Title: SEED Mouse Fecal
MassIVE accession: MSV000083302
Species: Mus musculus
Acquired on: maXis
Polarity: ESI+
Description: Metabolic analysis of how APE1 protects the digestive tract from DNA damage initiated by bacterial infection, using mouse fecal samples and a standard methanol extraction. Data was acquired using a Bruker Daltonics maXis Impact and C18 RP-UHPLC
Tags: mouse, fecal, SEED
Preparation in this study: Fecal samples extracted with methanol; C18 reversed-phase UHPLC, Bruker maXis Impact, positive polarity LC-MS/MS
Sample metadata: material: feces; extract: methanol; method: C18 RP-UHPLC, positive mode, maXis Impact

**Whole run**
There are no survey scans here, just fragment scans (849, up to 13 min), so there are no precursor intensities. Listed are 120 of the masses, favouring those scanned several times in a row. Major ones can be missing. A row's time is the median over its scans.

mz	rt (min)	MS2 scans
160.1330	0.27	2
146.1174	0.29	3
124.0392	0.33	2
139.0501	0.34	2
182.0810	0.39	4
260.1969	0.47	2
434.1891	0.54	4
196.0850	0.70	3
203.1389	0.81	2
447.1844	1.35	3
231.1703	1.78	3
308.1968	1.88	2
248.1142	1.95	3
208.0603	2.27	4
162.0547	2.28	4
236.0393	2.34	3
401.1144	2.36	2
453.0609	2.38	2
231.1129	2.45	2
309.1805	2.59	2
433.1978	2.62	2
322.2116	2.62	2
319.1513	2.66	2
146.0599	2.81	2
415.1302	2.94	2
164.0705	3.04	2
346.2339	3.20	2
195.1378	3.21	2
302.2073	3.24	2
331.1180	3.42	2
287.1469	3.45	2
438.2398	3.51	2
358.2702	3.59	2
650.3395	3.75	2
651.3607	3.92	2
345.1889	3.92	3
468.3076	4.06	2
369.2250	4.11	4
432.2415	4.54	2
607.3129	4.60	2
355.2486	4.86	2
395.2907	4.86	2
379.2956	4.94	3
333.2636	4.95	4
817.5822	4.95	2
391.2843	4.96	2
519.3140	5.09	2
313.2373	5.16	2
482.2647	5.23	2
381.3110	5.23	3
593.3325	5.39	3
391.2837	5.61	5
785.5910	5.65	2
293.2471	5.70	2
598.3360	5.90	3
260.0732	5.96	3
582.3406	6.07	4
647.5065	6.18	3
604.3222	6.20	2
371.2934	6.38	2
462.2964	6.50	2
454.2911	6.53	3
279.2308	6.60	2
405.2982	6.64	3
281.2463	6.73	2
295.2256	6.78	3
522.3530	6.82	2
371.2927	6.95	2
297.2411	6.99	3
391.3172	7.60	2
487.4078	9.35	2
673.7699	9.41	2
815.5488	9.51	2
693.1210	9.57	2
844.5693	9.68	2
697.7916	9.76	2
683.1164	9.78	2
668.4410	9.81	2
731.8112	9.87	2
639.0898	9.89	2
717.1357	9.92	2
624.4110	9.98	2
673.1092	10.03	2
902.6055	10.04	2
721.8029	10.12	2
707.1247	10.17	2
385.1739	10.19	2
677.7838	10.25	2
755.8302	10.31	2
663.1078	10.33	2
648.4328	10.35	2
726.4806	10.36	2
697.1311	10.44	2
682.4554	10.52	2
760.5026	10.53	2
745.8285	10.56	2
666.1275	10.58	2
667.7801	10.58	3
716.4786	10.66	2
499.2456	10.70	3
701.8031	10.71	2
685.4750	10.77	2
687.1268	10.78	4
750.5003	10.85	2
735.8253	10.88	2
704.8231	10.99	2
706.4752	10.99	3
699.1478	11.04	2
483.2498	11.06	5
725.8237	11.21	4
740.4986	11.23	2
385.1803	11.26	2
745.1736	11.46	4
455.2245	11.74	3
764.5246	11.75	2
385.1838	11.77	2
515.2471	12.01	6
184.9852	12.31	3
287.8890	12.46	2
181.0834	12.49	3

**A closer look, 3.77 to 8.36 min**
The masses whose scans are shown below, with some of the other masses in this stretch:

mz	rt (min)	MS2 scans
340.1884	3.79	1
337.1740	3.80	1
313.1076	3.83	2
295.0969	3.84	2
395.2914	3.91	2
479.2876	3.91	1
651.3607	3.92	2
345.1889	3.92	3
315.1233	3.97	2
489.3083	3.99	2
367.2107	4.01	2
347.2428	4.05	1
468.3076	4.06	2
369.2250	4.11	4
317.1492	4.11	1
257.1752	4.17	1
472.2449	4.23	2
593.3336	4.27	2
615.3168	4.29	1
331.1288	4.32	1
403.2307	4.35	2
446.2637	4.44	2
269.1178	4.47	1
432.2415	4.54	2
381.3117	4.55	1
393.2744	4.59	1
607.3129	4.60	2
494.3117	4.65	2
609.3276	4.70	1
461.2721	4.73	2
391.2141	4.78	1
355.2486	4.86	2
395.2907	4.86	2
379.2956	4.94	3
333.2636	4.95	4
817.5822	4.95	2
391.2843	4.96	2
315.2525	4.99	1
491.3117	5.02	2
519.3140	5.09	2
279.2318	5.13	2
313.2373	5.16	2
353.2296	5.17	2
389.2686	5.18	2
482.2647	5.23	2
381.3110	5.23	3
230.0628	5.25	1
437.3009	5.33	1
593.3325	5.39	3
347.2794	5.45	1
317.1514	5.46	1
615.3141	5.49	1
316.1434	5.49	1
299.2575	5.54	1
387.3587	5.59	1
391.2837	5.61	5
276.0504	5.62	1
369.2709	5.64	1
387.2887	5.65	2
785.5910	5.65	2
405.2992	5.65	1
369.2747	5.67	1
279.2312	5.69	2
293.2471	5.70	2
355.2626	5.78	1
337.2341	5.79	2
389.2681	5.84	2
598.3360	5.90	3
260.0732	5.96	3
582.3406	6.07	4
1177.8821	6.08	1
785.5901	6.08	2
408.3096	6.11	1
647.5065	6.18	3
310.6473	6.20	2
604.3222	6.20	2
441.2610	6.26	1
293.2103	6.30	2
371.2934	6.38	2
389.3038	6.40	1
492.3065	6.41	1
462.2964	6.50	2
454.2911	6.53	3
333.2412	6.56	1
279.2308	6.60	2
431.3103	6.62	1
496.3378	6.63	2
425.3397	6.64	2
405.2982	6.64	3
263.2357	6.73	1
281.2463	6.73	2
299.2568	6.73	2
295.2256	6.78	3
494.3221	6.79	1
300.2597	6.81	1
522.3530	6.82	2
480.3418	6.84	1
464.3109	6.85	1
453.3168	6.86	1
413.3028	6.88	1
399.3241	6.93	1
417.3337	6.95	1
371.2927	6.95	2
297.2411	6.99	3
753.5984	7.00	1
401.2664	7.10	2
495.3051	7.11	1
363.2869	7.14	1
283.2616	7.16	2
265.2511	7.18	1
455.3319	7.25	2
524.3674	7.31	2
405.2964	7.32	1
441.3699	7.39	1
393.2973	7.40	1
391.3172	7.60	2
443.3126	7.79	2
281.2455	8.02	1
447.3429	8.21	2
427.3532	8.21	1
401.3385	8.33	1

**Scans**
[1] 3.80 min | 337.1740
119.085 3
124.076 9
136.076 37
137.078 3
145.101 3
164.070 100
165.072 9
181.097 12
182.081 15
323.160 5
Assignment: Best ion formula, uncertain: C17H25N2O5+.
Peak assignments:
124.076 C7H10NO+
136.076 C8H10NO+
164.070 C9H10NO2+ (C8H15NO3 lost)
181.097 C9H13N2O2+ (C8H12O3 lost)
182.081 C9H12NO3+ (C8H13NO2 lost)
323.160 C16H23N2O5+ (CH2 lost)

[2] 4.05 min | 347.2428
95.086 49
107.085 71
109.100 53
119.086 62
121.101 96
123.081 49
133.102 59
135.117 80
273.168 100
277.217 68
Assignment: Ranked ion formulas (unconfirmed): C18H35O6+ 0.73. The first would be C18H34O6 as [M+H]+. Under C18H35O6+: peaks explained: 273.168 C14H25O5+, 135.117 C10H15+, 133.102 C10H13+, 123.081 C8H11O+, 121.101 C9H13+, 119.086 C9H11+, 109.100 C8H13+, 107.085 C8H11+, 95.086 C7H11+.

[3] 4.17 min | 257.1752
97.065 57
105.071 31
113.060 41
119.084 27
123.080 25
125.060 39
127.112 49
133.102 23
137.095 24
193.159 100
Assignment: C14H25O4+; most likely C14H24O4 as [M+H]+. No structure assigned.
Peak assignments:
97.065 C6H9O+ (C8H16O3 lost)
105.071 C8H9+
113.060 C6H9O2+ (C8H16O2 lost)
119.084 C9H11+
123.080 C8H11O+ (C6H14O3 lost)
125.060 C7H9O2+ (C7H16O2 lost)
127.112 C8H15O+ (C6H10O3 lost)
133.102 C10H13+
137.095 C9H13O+ (C5H12O3 lost)
193.159 C13H21O+ (CH2O2 + H2O lost)

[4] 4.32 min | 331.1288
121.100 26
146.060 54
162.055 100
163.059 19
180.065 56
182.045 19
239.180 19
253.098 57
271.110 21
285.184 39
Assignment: Unassigned.

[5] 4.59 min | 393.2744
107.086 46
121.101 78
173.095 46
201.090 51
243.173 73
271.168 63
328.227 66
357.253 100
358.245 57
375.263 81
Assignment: Losses from the precursor: H2O to 375.263, 2 H2O to 357.253. Fragments with one fitting formula: 121.101 C9H13+, 107.086 C8H11+.

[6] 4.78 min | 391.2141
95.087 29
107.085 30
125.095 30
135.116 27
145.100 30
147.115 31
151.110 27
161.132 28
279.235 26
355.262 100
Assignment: Fragments with one fitting formula: 161.132 C12H17+, 135.116 C10H15+, 107.085 C8H11+.

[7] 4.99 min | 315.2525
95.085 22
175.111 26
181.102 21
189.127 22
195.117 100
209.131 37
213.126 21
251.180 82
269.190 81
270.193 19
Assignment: Best ion formula, uncertain: C18H35O4+. This ion alone may not settle the call. Some main peaks are unassigned, so the spectrum may be mixed.

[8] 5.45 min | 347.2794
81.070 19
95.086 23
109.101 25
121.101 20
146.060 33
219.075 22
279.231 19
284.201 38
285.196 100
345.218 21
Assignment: The ion is C19H39O5+. This scan alone may not settle the call. Some main peaks are unassigned, so the spectrum may be mixed.

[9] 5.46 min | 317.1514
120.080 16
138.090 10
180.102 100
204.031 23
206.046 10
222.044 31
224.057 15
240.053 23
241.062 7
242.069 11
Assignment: Not annotated.

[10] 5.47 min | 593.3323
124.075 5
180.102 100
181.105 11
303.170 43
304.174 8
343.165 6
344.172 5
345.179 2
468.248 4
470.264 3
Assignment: [M+H]+ of C33H44N4O6; best candidate, uncertain: Urobilinogen, CCC1=C(C)C(Cc2[nH]c(Cc3[nH]c(CC4NC(=O)C(C)=C4CC)c(C)c3CCC(=O)O)c(CCC(=O)O)c2C)NC1=O. Class: Tetrapyrroles and derivatives.
Candidates for C33H44N4O6 [M+H]+, with the chance of each:
Urobilinogen, CCC1=C(C)C(Cc2[nH]c(Cc3[nH]c(CC4NC(=O)C(C)=C4CC)c(C)c3CCC(=O)O)c(CCC(=O)O)c2C)NC1=O 65%
CCC1=C(C)C(Cc2[nH]c(Cc3[nH]c(CC4NC(=O)C(CC)=C4C)c(C)c3CCC(=O)O)c(CCC(=O)O)c2C)NC1=O 6%
something else 29%
Peak assignments:
124.075 C7H10NO+
180.102 C10H14NO2+
303.170 C17H23N2O3+
343.165 C19H23N2O4+

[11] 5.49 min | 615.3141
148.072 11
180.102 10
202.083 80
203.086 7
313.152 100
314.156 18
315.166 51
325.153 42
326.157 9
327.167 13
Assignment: [M+Na]+ of C33H44N4O6; best candidate, uncertain: Urobilinogen, CCC1=C(C)C(Cc2[nH]c(Cc3[nH]c(CC4NC(=O)C(C)=C4CC)c(C)c3CCC(=O)O)c(CCC(=O)O)c2C)NC1=O. Class: Tetrapyrroles and derivatives.
Candidates for C33H44N4O6 [M+Na]+, with the chance of each:
Urobilinogen, CCC1=C(C)C(Cc2[nH]c(Cc3[nH]c(CC4NC(=O)C(C)=C4CC)c(C)c3CCC(=O)O)c(CCC(=O)O)c2C)NC1=O 56%
CCC1=C(C)C(Cc2[nH]c(Cc3[nH]c(CC4NC(=O)C(CC)=C4C)c(C)c3CCC(=O)O)c(CCC(=O)O)c2C)NC1=O 16%
something else 28%
Peak assignments:
180.102 C10H14NO2+

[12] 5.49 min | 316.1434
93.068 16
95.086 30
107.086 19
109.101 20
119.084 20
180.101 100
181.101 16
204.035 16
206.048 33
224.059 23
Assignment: Fragments with one fitting formula: 109.101 C8H13+, 107.086 C8H11+, 95.086 C7H11+.

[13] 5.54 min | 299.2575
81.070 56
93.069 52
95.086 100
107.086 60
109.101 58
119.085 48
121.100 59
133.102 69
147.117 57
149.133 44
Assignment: Tentatively the lipid FA 18:1;O (C18H34O3, [M+H]+).
Peak assignments:
81.070 C6H9+
93.069 C7H9+
95.086 C7H11+
107.086 C8H11+
109.101 C8H13+ (C10H22O3 lost)
119.085 C9H11+
121.100 C9H13+
133.102 C10H13+
147.117 C11H15+
149.133 C11H17+

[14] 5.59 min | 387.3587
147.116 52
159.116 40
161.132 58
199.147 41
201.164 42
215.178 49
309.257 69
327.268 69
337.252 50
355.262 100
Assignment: Fragments with one fitting formula: 161.132 C12H17+, 159.116 C12H15+.

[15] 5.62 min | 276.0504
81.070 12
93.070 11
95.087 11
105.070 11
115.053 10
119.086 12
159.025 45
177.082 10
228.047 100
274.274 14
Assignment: Best ion formula, uncertain: C14H14NOS2+.
Peak assignments:
81.070 C6H9+ (C8H5NOS2 lost)
93.070 C7H9+ (C7H5NOS2 lost)
105.070 C8H9+ (C6H5NOS2 lost)
115.053 C9H7+ (C5H7NOS2 lost)
119.086 C9H11+ (C5H3NOS2 lost)
159.025 C10H7S+ (C4H7NOS lost)
228.047 C13H10NOS+ (CH4S lost)

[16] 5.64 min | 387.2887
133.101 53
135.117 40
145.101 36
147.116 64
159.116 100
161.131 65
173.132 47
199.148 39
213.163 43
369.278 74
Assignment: [M+H-2H2O]+ of C25H42O5; probably COC(=O)CCC(C)C1CCC2C3C(O)C(O)C4CC(O)CCC4(C)C3CCC12C or a near isomer. Class: Steroids and steroid derivatives.
Candidates, with the chance of each:
COC(=O)CCC(C)C1CCC2C3C(O)C(O)C4CC(O)CCC4(C)C3CCC12C as [M+H-2H2O]+ 23%
COC(=O)CCC(C)C1CCC2C3C(O)CC4(O)CC(O)CCC4(C)C3CCC12C as [M+H-2H2O]+ 8%
COC(=O)CCC(C)C1CCC2C3CC(=O)C4CC(O)CCC4(C)C3CCC12C as [M+H-H2O]+ 4%
something else 65%
Peak assignments:
133.101 C10H13+
135.117 C10H15+
145.101 C11H13+
147.116 C11H15+
159.116 C12H15+
161.131 C12H17+
173.132 C13H17+
199.148 C15H19+ (C10H20O3 lost)
213.163 C16H21+ (C9H18O3 lost)
369.278 C25H37O2+ (H2O lost)

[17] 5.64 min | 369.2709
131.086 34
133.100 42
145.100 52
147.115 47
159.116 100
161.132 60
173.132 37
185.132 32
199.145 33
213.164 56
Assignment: Fragments with one fitting formula: 159.116 C12H15+, 131.086 C10H11+.

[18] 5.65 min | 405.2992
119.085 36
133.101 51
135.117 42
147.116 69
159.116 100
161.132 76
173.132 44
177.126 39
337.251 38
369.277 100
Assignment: Appears at about the same time as scan 16, and the two masses fit one molecule, C25H42O5, as [M+H-2H2O]+ there and [M+H-H2O]+ here. So this ion is probably C25H41O4+.
Candidates for C25H40O4 [M+H]+, with the chance of each:
COC(=O)CCC(C)C1CCC2C3C(=O)CC4CC(O)CCC4(C)C3CCC12C 24%
COC(=O)CCC(C)C1CCC2C3CC(=O)C4CC(O)CCC4(C)C3CCC12C 8%
something else 68%
Peak assignments:
119.085 C9H11+
133.101 C10H13+
135.117 C10H15+
147.116 C11H15+
159.116 C12H15+
161.132 C12H17+
173.132 C13H17+
177.126 C12H17O+
337.251 C24H33O+
369.277 C25H37O2+ (2 H2O lost)

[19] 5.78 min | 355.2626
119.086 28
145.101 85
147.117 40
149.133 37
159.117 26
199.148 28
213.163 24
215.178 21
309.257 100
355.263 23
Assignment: The ion is C24H35O2+. Class: Steroids and steroid derivatives. May be an in-source fragment.
Peak assignments:
119.086 C9H11+
145.101 C11H13+
147.117 C11H15+
149.133 C11H17+
159.117 C12H15+ (C12H20O2 lost)
199.148 C15H19+ (C9H16O2 lost)
213.163 C16H21+ (C8H14O2 lost)
215.178 C16H23+ (C8H12O2 lost)
309.257 C23H33+ (CH2O2 lost)
355.263 precursor

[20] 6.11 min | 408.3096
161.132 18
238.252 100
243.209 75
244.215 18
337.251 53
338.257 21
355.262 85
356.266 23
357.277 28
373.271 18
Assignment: The ion is C24H42NO4+. Class: Steroids and steroid derivatives.
Peak assignments:
161.132 C12H17+
238.252 C16H32N+ (C8H10O4 lost)
243.209 C18H27+ (C6H15NO4 lost)
337.251 C24H33O+
355.262 C24H35O2+ (2 H2O + NH3 lost)
373.271 C24H37O3+ (H2O + NH3 lost)

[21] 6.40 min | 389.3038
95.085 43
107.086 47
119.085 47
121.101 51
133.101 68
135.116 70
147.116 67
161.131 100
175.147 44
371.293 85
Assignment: The ion is C25H41O3+. Class: Steroids and steroid derivatives.
Candidates for C25H42O4 [M+H-H2O]+, with the chance of each:
Methyl Deoxycholate, COC(=O)CCC(C)C1CCC2C3CCC4CC(O)CCC4(C)C3CC(O)C12C 23%
COC1CCC2(C)C(CCC3C2CC(O)C2(C)C(C(C)CCC(=O)O)CCC32)C1 3%
something else 74%
Peak assignments:
95.085 C7H11+
107.086 C8H11+
119.085 C9H11+
121.101 C9H13+
133.101 C10H13+
135.116 C10H15+
147.116 C11H15+
161.131 C12H17+
175.147 C13H19+
371.293 C25H39O2+ (H2O lost)

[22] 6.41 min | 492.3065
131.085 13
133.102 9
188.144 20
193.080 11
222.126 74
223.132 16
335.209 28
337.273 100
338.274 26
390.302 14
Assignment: Fragments with one fitting formula: 131.085 C10H11+.

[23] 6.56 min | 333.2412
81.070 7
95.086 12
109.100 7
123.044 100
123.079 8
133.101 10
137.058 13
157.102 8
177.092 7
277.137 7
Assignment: The ion is C21H33O3+.
Peak assignments:
81.070 C6H9+
95.086 C7H11+
109.100 C8H13+
123.079 C8H11O+
133.101 C10H13+
137.058 C8H9O2+ (C13H24O lost)
157.102 C12H13+ (C9H20O3 lost)
177.092 C11H13O2+ (C10H20O lost)

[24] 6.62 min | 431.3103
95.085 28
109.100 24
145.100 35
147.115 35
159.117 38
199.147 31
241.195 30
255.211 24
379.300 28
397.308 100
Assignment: Best ion formula, uncertain: C27H43O4+.
Peak assignments:
95.085 C7H11+
109.100 C8H13+
145.100 C11H13+
147.115 C11H15+
159.117 C12H15+
199.147 C15H19+
241.195 C18H25+ (C9H18O4 lost)
255.211 C19H27+ (C8H16O4 lost)

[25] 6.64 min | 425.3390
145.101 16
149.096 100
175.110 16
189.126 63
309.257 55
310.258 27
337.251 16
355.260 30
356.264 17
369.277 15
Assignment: The ion is C29H45O2+. This scan alone may not settle the call.
Peak assignments:
145.101 C11H13+
149.096 C10H13O+
175.110 C12H15O+
189.126 C13H17O+
309.257 C23H33+ (C6H12O2 lost)
337.251 C24H33O+ (C5H12O lost)
355.260 C24H35O2+ (C5H10 lost)
369.277 C25H37O2+ (C4H8 lost)

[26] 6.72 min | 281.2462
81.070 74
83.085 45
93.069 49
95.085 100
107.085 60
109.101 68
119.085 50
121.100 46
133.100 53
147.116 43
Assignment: Tentatively the lipid FA 18:1;O (C18H34O3, [M+H-H2O]+).
Peak assignments:
81.070 C6H9+
83.085 C6H11+ (C12H22O2 lost)
93.069 C7H9+ (C11H24O2 lost)
95.085 C7H11+ (C11H22O2 lost)
107.085 C8H11+ (C10H22O2 lost)
109.101 C8H13+ (C10H20O2 lost)
119.085 C9H11+
121.100 C9H13+ (C9H20O2 lost)
133.100 C10H13+
147.116 C11H15+

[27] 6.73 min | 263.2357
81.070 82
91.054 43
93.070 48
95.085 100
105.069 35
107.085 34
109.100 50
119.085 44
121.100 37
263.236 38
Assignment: Comes out with scan 26, and the two masses fit one molecule, C18H34O3, as [M+H-H2O]+ there and [M+H-2H2O]+ here. So this ion is probably C18H31O+.
Peak assignments:
81.070 C6H9+ (C12H22O lost)
91.054 C7H7+ (C11H24O lost)
93.070 C7H9+ (C11H22O lost)
95.085 C7H11+ (C11H20O lost)
105.069 C8H9+ (C10H22O lost)
107.085 C8H11+ (C10H20O lost)
109.100 C8H13+ (C10H18O lost)
119.085 C9H11+ (C9H20O lost)
121.100 C9H13+ (C9H18O lost)
263.236 precursor

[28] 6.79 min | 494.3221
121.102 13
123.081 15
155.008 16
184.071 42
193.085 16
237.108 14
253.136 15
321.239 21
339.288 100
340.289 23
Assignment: Fragments with one fitting formula: 121.102 C9H13+.

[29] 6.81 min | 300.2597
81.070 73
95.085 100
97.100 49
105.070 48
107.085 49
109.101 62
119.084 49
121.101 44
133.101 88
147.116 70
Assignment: Best ion formula, uncertain: C18H35O3+. What was isolated is the M+1 isotope of that ion.

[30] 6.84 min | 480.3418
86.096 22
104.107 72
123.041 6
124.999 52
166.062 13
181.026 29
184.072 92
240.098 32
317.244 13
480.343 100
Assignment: C24H51NO6P+; most likely C24H50NO6P as [M+H]+. No structure assigned. Class: Glycerophospholipids.
Peak assignments:
86.096 C5H12N+
104.107 C5H14NO+
124.999 C2H6O4P+
166.062 C5H13NO3P+
181.026 C5H10O5P+
184.072 C5H15NO4P+
240.098 C8H19NO5P+
317.244 C21H33O2+
480.343 precursor

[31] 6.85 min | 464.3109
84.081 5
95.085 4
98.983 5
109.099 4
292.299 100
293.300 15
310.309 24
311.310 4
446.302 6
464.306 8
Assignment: C23H47NO6P+; most likely C23H46NO6P as [M+H]+. No structure assigned. Class: Glycerophospholipids.
Candidates for C23H46NO6P [M+H]+, with the chance of each:
CCCCCC=CCC=CCCCCCCCCNCCOP(=O)(O)OCC(O)CO (in silico) 14%
something else 86%
Peak assignments:
84.081 C5H10N+
98.983 H4O4P+
109.099 C8H13+
292.299 C20H38N+ (C3H9O6P lost)
310.309 C20H40NO+ (C3H7O5P lost)
446.302 C23H45NO5P+ (H2O lost)

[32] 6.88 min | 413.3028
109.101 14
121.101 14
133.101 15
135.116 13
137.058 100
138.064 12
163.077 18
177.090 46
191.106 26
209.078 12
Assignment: The ion is C27H41O3+. Class: Prenol lipids.
Candidates for C27H40O3 [M+H]+, with the chance of each:
CC(=CCCC1(C)CCc2cc(O)cc(C)c2O1)CCC=C(C)CCC(=O)C(C)C 18%
CC(=CCCC1(C)CCc2cc(O)cc(C)c2O1)CCCC(C)C(=O)C=CC(C)C 9%
CC(C)=CC(O)CC(C)=CCCC(C)=CCCC1(C)CCc2cc(O)cc(C)c2O1 6%
CC(=CCCC1(C)CCc2cc(O)cc(C)c2O1)CCC=C(C)CCC1OC1(C)C 5%
CC(=CCCC(C)=CCCC(C)=CCCC1(C)CCc2cc(O)cc(C)c2O1)CO 3%
something else 59%
Peak assignments:
109.101 C8H13+
121.101 C9H13+
133.101 C10H13+
135.116 C10H15+
137.058 C8H9O2+
177.090 C11H13O2+
191.106 C12H15O2+

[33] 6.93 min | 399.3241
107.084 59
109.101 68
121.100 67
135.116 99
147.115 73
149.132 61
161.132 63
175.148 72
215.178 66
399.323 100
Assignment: The ion is C27H43O2+. Class: Steroids and steroid derivatives.
Peak assignments:
107.084 C8H11+
109.101 C8H13+
121.100 C9H13+
135.116 C10H15+
147.115 C11H15+
149.132 C11H17+
161.132 C12H17+
175.148 C13H19+
215.178 C16H23+ (C11H20O2 lost)
399.323 precursor

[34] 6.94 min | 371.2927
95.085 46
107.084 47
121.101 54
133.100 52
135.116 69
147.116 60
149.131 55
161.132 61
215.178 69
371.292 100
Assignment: The ion is C25H39O2+. Class: Steroids and steroid derivatives.
Peak assignments:
95.085 C7H11+
107.084 C8H11+
121.101 C9H13+
133.100 C10H13+
135.116 C10H15+
147.116 C11H15+
149.131 C11H17+
161.132 C12H17+
215.178 C16H23+ (C9H16O2 lost)
371.292 precursor

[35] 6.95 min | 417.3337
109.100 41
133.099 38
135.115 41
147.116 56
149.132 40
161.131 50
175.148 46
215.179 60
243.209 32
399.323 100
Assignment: The ion is C27H45O3+. Class: Steroids and steroid derivatives.
Peak assignments:
109.100 C8H13+
147.116 C11H15+
149.132 C11H17+
161.131 C12H17+
175.148 C13H19+
215.179 C16H23+
243.209 C18H27+ (C9H18O3 lost)
399.323 C27H43O2+ (H2O lost)

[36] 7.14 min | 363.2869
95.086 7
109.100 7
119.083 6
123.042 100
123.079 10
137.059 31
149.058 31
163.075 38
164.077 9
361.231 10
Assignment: The ion is C23H39O3+. This scan alone may not settle the call.
Peak assignments:
95.086 C7H11+
109.100 C8H13+
123.079 C8H11O+
137.059 C8H9O2+
149.058 C9H9O2+
163.075 C10H11O2+

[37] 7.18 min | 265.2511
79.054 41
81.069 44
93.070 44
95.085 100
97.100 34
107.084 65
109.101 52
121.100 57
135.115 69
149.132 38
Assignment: The ion is C18H33O+.
Peak assignments:
79.054 C6H7+ (C12H26O lost)
81.069 C6H9+ (C12H24O lost)
93.070 C7H9+ (C11H24O lost)
95.085 C7H11+ (C11H22O lost)
97.100 C7H13+ (C11H20O lost)
107.084 C8H11+ (C10H22O lost)
109.101 C8H13+ (C10H20O lost)
121.100 C9H13+ (C9H20O lost)
135.115 C10H15+ (C8H18O lost)
149.132 C11H17+ (C7H16O lost)

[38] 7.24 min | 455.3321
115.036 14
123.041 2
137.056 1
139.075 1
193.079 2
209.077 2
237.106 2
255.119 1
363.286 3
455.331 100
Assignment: Best ion formula, uncertain: C24H48NaO6+. This scan alone may not settle the call.
Peak assignments:
115.036 C3H8NaO3+
137.056 C6H10NaO2+
139.075 C8H11O2+
255.119 C11H20NaO5+
455.331 precursor

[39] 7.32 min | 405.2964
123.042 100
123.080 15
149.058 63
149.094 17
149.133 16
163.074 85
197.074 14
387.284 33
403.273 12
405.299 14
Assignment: The ion is C25H41O4+.
Peak assignments:
123.080 C8H11O+
149.058 C9H9O2+
149.133 C11H17+
163.074 C10H11O2+
405.299 precursor

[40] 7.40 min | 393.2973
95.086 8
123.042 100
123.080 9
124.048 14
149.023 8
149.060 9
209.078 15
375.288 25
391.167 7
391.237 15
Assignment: C24H41O4+; most likely C24H40O4 as [M+H]+. No structure assigned.
Peak assignments:
95.086 C7H11+
123.080 C8H11O+
149.023 C8H5O3+
149.060 C9H9O2+
209.078 C11H13O4+ (C13H28 lost)
375.288 C24H39O3+ (H2O lost)

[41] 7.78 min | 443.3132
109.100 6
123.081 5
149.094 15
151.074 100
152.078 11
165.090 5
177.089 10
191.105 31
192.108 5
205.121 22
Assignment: [M+H]+ of C28H42O4; a weak lead is CC(=CCCC1(C)CCc2c(C)c(O)cc(C)c2O1)CCC=C(C)CCCC(C)C(=O)O or something close to it. Class: Prenol lipids.
Candidates for C28H42O4 [M+H]+, with the chance of each:
CC(=CCCC1(C)CCc2c(C)c(O)cc(C)c2O1)CCC=C(C)CCCC(C)C(=O)O 8%
COc1cc(C)c2c(c1)CCC(C)(CCC=C(C)CCC=C(C)CCCC(C)C(=O)O)O2 8%
CC(=CCCC1(C)CCc2cc(O)c(C)c(C)c2O1)CCC=C(C)CCCC(C)C(=O)O (in silico) 7%
COC(=O)C(C)CCCC(C)=CCCC(C)=CCCC1(C)CCc2cc(O)cc(C)c2O1 4%
something else 73%
Peak assignments:
109.100 C8H13+
123.081 C8H11O+
149.094 C10H13O+
151.074 C9H11O2+
165.090 C10H13O2+
177.089 C11H13O2+
191.105 C12H15O2+
205.121 C13H17O2+

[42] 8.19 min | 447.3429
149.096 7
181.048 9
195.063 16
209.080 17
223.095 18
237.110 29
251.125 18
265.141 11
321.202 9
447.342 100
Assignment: Best ion formula, uncertain: C28H47O4+.
Peak assignments:
149.096 C10H13O+
181.048 C9H9O4+
195.063 C10H11O4+
209.080 C11H13O4+
223.095 C12H15O4+
237.110 C13H17O4+
251.125 C14H19O4+ (C14H28 lost)
265.141 C15H21O4+ (C13H26 lost)
447.342 precursor

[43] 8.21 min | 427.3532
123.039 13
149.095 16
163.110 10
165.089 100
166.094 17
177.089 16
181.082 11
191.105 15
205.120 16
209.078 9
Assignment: The ion is C29H47O2+. Class: Prenol lipids.
Candidates for C29H46O2 [M+H]+, with the chance of each:
CC(C)=CCCC(C)=CCCC(C)CCCC1(C)CCc2c(C)c(O)c(C)c(C)c2O1 48%
something else 52%
Peak assignments:
149.095 C10H13O+
163.110 C11H15O+
165.089 C10H13O2+
177.089 C11H13O2+
191.105 C12H15O2+
205.120 C13H17O2+

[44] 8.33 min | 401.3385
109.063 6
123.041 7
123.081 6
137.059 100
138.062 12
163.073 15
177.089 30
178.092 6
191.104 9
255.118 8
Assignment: The ion is C27H45O2+. Class: Prenol lipids.
Peak assignments:
109.063 C7H9O+
123.081 C8H11O+
137.059 C8H9O2+
177.089 C11H13O2+
191.104 C12H15O2+

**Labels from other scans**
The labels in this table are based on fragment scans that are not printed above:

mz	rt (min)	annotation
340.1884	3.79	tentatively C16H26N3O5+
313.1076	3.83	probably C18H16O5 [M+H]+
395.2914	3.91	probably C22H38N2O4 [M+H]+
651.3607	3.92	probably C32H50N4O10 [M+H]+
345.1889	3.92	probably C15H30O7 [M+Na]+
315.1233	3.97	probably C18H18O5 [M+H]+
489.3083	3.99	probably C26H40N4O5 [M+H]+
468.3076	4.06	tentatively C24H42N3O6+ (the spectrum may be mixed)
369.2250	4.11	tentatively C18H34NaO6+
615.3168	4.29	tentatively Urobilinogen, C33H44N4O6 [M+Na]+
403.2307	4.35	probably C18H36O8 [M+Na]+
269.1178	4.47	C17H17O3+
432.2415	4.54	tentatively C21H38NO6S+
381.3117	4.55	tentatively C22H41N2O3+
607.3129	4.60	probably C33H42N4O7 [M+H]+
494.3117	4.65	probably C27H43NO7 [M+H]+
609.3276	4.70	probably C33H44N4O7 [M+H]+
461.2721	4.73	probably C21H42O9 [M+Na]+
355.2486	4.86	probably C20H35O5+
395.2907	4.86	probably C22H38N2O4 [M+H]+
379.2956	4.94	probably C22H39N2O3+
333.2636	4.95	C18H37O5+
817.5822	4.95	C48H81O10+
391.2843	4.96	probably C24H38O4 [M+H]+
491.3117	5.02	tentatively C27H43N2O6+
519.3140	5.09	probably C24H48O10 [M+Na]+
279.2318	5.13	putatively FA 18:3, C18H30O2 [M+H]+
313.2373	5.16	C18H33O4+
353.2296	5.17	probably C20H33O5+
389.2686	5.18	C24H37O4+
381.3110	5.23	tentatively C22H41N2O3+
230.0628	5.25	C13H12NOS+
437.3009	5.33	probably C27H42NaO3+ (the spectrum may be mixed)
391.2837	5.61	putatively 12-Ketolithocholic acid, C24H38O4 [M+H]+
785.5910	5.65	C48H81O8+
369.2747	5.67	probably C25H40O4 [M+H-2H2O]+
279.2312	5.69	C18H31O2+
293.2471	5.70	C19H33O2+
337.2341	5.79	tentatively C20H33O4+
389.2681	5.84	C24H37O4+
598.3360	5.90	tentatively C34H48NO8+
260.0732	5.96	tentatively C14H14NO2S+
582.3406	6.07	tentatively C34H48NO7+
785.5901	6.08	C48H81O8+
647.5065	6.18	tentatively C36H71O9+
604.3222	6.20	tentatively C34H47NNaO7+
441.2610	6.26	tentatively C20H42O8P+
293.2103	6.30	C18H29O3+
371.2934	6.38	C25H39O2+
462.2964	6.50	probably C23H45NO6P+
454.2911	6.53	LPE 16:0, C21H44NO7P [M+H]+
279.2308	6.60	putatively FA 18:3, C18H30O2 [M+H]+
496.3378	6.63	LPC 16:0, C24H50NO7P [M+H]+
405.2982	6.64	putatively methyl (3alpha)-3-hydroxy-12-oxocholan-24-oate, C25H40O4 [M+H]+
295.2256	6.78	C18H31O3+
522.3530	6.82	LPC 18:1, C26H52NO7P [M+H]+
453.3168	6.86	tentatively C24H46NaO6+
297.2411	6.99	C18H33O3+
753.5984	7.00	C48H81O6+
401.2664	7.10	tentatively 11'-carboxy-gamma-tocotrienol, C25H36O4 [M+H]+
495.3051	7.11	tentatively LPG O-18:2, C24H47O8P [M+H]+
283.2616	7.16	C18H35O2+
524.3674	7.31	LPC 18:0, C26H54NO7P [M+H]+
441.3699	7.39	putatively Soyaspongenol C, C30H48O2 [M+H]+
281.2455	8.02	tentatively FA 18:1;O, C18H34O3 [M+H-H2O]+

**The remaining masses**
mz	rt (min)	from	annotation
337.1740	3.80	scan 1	tentatively C17H25N2O5+
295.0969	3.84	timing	probably [M+H-H2O]+ of the molecule that gives 313.1076 (C18H16O5)
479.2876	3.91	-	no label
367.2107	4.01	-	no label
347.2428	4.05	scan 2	no label
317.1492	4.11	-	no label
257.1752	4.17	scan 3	probably C14H24O4 [M+H]+
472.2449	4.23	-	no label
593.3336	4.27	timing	probably [M+H]+ of the molecule that gives 615.3168 (tentatively Urobilinogen)
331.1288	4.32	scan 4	no label
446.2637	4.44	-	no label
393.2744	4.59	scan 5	no label
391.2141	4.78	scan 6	no label
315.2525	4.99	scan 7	tentatively C18H35O4+ (the spectrum may be mixed)
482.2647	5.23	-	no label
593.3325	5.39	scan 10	tentatively Urobilinogen, C33H44N4O6 [M+H]+
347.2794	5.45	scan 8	probably C19H39O5+ (the spectrum may be mixed)
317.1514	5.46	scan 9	no label
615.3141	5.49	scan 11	tentatively Urobilinogen, C33H44N4O6 [M+Na]+
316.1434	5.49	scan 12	no label
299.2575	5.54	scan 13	tentatively FA 18:1;O, C18H34O3 [M+H]+
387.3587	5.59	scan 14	no label
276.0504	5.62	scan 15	tentatively C14H14NOS2+
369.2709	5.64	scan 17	no label
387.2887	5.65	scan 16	likely COC(=O)CCC(C)C1CCC2C3C(O)C(O)C4CC(O)CCC4(C)C3CCC12C or an isomer, C25H42O5 [M+H-2H2O]+
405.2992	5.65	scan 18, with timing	probably [M+H-H2O]+ of the molecule that gives 387.2887 (C25H42O5)
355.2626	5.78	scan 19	C24H35O2+
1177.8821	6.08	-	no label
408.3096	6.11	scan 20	C24H42NO4+
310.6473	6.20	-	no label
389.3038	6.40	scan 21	C25H41O3+
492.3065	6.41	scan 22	no label
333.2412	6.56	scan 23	C21H33O3+
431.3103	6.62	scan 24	tentatively C27H43O4+
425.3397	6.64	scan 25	probably C29H45O2+
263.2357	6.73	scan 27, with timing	probably [M+H-2H2O]+ of the molecule that gives 281.2463 (tentatively FA 18:1;O)
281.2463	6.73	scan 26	tentatively FA 18:1;O, C18H34O3 [M+H-H2O]+
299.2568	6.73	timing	probably [M+H]+ of the molecule that gives 281.2463 (tentatively FA 18:1;O)
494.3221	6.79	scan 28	no label
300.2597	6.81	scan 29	perhaps an isotope peak of C18H35O3+
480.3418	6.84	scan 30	probably C24H50NO6P [M+H]+
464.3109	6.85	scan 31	probably C23H46NO6P [M+H]+
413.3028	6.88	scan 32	C27H41O3+
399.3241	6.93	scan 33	C27H43O2+
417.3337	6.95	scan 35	C27H45O3+
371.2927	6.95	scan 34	C25H39O2+
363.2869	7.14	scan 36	probably C23H39O3+
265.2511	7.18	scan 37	C18H33O+
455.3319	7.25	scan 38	tentatively C24H48NaO6+
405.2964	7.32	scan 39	C25H41O4+
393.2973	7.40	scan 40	probably C24H40O4 [M+H]+
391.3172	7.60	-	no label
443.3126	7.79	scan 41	tentatively CC(=CCCC1(C)CCc2c(C)c(O)cc(C)c2O1)CCC=C(C)CCCC(C)C(=O)O or an isomer, C28H42O4 [M+H]+
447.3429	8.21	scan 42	tentatively C28H47O4+
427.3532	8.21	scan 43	C29H47O2+
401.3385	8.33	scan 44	C27H45O2+

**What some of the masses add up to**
- At 3.83 min, 2 masses probably come from one molecule, C18H16O5: 313.1076 [M+H]+ and 295.0969 [M+H-H2O]+.
- At 4.29 min, 2 masses probably come from one molecule, tentatively Urobilinogen (C33H44N4O6): 615.3168 [M+Na]+ and 593.3336 [M+H]+.
- At 5.65 min, 2 masses probably come from one molecule, likely COC(=O)CCC(C)C1CCC2C3C(O)C(O)C4CC(O)CCC4(C)C3CCC12C or an isomer (C25H42O5): 387.2887 [M+H-2H2O]+ and 405.2992 [M+H-H2O]+.
- At 6.73 min, 3 masses probably come from one molecule, tentatively FA 18:1;O (C18H34O3): 281.2463 [M+H-H2O]+, 299.2568 [M+H]+ and 263.2357 [M+H-2H2O]+.